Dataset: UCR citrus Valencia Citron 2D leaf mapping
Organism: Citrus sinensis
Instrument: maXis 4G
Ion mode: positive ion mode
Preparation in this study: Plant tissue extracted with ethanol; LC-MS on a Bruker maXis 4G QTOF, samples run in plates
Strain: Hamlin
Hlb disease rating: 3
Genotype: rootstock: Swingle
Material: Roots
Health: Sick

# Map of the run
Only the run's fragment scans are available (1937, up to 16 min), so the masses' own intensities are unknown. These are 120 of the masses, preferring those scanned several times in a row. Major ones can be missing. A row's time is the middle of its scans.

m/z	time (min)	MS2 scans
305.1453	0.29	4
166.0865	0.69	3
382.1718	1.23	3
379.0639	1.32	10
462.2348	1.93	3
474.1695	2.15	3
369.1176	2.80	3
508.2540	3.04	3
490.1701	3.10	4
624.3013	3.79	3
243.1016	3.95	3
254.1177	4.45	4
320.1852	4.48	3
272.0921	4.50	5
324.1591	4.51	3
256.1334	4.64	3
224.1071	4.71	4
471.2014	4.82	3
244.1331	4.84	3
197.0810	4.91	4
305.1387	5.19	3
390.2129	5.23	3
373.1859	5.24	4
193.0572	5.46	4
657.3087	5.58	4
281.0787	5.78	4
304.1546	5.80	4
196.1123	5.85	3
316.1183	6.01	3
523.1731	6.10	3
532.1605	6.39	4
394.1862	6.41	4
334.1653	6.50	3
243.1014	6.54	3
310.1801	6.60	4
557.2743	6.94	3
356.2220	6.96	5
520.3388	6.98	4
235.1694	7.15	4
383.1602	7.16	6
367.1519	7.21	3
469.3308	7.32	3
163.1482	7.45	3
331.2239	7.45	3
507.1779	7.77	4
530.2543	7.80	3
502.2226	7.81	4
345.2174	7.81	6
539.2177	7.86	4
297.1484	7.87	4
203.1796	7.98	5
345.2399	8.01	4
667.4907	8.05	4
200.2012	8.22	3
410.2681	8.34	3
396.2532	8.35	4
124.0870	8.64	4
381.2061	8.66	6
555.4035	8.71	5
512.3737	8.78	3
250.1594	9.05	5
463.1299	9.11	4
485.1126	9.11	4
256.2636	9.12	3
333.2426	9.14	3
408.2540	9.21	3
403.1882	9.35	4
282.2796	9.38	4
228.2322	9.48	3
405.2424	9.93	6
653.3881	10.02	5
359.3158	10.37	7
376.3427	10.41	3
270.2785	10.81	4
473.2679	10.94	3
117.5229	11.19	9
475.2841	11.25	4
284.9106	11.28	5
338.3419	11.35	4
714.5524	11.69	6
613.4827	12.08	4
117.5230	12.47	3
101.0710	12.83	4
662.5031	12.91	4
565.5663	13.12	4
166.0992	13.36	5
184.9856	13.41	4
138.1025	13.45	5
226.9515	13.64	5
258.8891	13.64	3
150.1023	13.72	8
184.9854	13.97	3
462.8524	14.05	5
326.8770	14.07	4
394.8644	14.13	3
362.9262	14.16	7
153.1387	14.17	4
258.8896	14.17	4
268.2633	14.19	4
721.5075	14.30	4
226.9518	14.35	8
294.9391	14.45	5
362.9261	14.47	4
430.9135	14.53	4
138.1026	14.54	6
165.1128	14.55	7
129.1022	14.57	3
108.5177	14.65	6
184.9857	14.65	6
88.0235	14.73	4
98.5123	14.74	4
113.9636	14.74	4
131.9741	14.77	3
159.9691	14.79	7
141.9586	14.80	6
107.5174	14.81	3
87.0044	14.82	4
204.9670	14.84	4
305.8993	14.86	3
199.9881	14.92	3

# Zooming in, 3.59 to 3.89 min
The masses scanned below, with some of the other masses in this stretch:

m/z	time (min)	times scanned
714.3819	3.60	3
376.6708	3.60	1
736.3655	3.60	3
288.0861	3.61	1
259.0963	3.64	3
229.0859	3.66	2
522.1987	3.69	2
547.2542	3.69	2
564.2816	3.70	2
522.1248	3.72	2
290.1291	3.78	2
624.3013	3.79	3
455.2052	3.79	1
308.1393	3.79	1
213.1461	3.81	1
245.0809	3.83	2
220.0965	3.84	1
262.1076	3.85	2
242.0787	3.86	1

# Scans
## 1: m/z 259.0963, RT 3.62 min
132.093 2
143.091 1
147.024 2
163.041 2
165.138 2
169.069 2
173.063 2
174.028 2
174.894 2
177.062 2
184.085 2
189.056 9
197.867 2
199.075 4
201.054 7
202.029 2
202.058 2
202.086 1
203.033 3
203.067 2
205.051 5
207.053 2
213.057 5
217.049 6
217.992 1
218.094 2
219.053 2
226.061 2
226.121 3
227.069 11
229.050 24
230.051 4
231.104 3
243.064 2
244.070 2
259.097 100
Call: Ion C15H15O4+, likely [M+H]+ of C15H14O4; structure open. A better scan would help confirm this. Estimated probability 0.77.

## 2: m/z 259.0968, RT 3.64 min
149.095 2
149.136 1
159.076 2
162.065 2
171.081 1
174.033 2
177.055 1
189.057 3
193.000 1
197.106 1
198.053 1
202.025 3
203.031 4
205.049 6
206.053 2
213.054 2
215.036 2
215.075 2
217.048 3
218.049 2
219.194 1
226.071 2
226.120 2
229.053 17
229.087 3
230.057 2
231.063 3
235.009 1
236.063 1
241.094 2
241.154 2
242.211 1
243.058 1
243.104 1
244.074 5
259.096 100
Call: Fragments: 229.087 C14H13O3+, 217.048 C12H9O4+, 205.049 C11H9O4+. The ion is C15H15O4+.

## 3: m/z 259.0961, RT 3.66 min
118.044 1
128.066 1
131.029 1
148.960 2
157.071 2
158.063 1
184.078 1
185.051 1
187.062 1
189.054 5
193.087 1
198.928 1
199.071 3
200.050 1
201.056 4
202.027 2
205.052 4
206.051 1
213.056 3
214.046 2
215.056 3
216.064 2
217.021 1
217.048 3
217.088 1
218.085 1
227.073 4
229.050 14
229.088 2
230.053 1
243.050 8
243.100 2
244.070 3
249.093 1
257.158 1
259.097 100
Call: Fragment formulas: 229.050 C13H9O4+, 201.056 C12H9O3+, 189.054 C11H9O3+. The ion is C15H15O4+.

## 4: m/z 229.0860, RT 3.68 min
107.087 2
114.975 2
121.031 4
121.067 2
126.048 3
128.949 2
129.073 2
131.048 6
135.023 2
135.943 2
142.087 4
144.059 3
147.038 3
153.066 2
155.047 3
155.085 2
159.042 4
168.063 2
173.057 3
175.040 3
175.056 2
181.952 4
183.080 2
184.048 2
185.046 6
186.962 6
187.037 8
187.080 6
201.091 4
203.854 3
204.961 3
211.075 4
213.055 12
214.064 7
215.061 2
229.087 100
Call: Fragment formulas: 213.055 C13H9O3+, 187.037 C11H7O3+. The ion is C14H13O3+.

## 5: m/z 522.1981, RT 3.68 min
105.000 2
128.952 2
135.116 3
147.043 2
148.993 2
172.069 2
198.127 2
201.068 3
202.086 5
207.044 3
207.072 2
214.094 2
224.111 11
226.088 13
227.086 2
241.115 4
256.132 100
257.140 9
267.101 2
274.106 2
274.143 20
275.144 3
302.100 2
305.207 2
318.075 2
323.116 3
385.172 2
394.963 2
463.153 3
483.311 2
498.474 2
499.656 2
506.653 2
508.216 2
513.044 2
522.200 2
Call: Tentative composition C25H32NO11+. Estimated probability 0.79.

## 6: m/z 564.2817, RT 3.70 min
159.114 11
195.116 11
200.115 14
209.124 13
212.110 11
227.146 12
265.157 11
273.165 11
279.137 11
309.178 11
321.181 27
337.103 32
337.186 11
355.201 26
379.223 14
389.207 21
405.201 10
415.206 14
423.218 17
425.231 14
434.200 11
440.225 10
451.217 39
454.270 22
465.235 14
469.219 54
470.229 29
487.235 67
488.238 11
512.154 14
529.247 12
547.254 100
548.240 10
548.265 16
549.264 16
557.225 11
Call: Fragment formulas: 547.254 C29H39O10+, 487.235 C27H35O8+. Tentative composition C29H42NO10+. Estimated probability 0.58.

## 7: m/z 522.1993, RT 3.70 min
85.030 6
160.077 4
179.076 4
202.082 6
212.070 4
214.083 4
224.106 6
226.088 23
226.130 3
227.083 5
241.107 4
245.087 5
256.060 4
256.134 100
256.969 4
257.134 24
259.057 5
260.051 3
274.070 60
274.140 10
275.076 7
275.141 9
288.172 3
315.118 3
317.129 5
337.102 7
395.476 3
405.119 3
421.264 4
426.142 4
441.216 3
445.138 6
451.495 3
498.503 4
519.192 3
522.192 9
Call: Ion C25H32NO11+, likely [M+H]+ of C25H31NO11; structure open. A better scan would help confirm this. Estimated probability 0.73.
Chance of each structure for C25H31NO11 [M+H]+:
10% COc1c(C=CC(C)(C)OC2OC(COC(=O)CC(=O)O)C(O)C(O)C2O)c(=O)n(C)c2ccccc12 (in silico)
90% other

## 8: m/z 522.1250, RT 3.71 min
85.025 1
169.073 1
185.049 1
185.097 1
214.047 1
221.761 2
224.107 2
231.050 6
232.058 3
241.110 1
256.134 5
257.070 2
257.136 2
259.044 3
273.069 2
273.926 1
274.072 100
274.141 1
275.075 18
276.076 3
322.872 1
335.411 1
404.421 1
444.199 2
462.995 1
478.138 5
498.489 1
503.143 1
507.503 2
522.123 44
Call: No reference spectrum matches. Formula candidates: C23H24NO13+ 0.61; C18H29NNaO13S+ 0.23. Assuming C23H24NO13+: fragment formulas: 478.138 C22H24NO11+, 274.072 C14H12NO5+, 256.134 C16H18NO2+, 231.050 C9H11O7+.

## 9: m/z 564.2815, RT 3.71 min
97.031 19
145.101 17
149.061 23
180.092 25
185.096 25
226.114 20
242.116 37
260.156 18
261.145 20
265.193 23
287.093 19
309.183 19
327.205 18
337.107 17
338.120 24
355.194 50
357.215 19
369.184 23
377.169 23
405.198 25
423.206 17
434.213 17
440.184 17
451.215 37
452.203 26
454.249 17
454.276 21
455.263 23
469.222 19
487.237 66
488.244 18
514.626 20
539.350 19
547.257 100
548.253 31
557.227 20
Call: Tentative composition C29H42NO10+. A better scan would help confirm this. Estimated probability 0.83.

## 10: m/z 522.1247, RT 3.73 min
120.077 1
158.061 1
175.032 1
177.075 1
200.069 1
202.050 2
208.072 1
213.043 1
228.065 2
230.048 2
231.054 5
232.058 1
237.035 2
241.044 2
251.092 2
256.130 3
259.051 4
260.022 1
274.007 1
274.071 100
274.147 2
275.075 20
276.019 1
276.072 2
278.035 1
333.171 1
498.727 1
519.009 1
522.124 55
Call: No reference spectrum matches. Formula candidates: C15H30N3O13P2+ 0.10.

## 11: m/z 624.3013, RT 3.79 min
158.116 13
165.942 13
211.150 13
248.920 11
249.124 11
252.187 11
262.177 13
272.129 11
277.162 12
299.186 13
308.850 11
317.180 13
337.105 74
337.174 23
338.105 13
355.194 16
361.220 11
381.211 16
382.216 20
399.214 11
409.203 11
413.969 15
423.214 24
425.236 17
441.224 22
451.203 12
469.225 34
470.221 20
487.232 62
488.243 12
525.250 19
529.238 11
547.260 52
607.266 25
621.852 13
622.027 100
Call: Fragment formulas: 487.232 C27H35O8+, 469.225 C20H37O12+, 441.224 C26H33O6+, 337.105 C20H17O5+. Tentative composition C31H46NO12+. Estimated probability 0.60.

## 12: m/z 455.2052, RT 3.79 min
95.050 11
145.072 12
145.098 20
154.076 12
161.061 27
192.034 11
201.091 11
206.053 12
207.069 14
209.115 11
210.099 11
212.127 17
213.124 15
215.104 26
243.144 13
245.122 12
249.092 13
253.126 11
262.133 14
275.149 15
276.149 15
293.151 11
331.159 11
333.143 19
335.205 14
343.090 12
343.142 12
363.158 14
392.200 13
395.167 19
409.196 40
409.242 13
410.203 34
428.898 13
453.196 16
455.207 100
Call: Tentative composition C26H31O7+. A better scan would help confirm this. Some main peaks are unassigned, so the spectrum may be mixed.

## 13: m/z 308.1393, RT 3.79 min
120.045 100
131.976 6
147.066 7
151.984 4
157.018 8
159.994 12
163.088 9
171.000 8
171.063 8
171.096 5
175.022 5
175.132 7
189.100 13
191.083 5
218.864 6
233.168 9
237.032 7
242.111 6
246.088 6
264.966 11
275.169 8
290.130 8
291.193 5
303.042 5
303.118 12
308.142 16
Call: Peaks explained: 290.130 C18H16N3O+, 191.083 C10H11N2O2+, 189.100 C11H13N2O+, 120.045 C7H6NO+. Ion C18H18N3O2+, likely [M+H]+ of C18H17N3O2; structure open. Estimated probability 0.78.

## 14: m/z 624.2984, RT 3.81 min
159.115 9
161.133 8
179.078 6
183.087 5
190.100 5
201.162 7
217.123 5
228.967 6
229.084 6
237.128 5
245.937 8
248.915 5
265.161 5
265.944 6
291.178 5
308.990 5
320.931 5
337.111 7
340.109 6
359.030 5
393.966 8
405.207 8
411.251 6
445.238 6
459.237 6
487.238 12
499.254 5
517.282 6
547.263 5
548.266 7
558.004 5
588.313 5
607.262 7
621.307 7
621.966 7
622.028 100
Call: The ion is C31H46NO12+. A better scan would help confirm this. Some main peaks are unassigned, so the spectrum may be mixed.

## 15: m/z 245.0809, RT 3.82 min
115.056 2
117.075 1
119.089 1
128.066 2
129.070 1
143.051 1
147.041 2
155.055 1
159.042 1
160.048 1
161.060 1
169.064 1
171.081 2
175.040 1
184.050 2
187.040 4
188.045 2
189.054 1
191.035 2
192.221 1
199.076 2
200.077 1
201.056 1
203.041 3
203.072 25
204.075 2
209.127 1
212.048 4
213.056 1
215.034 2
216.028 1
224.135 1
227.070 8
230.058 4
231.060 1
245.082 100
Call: Fragment formulas: 227.070 C14H11O3+, 191.035 C10H7O4+, 187.040 C11H7O3+. Ion C14H13O4+, likely [M+H]+ of C14H12O4; structure open.

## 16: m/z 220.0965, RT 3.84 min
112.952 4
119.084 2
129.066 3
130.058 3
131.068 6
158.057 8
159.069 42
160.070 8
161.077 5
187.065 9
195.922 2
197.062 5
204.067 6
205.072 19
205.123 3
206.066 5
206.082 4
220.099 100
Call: The ion is C12H14NO3+. A better scan would help confirm this. Estimated probability 0.98.

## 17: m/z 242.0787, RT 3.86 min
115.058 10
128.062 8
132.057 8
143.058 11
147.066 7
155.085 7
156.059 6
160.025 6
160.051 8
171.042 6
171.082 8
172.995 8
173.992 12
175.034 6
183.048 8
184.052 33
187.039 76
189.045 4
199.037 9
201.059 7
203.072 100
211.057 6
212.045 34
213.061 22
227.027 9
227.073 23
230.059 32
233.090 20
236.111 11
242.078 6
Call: Tentative composition C12H13NNaO3+. A better scan would help confirm this. Estimated probability 0.75.

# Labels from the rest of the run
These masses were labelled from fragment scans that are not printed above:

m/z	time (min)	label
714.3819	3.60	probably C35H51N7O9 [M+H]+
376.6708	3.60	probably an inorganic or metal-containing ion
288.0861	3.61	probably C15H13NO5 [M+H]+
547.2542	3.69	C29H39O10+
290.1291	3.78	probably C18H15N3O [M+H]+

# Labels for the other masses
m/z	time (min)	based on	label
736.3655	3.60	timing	probably [M+Na]+ of the molecule that gives 714.3819 (C35H51N7O9)
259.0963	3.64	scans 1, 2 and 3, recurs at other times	probably C15H14O4 [M+H]+ (perhaps background, or a peak's tail)
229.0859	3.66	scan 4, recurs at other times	probably C14H13O3+ (perhaps background, or a peak's tail)
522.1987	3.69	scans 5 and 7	probably C25H31NO11 [M+H]+
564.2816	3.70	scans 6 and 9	tentatively C29H42NO10+
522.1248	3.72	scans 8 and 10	unassigned
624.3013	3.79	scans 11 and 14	tentatively C31H46NO12+
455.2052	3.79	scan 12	tentatively C26H31O7+ (the spectrum may be mixed)
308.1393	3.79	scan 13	probably C18H17N3O2 [M+H]+
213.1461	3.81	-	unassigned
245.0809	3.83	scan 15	probably C14H12O4 [M+H]+
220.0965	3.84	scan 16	probably C12H14NO3+
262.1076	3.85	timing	probably [M+NH4]+ of the molecule that gives 245.0809 (C14H12O4)
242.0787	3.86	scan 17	tentatively C12H13NNaO3+

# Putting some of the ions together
- At 3.60 min, 2 masses probably come from one molecule, C35H51N7O9: 714.3819 [M+H]+ and 736.3655 [M+Na]+.
- At 3.83 min, 2 masses probably come from one molecule, C14H12O4: 245.0809 [M+H]+ and 262.1076 [M+NH4]+.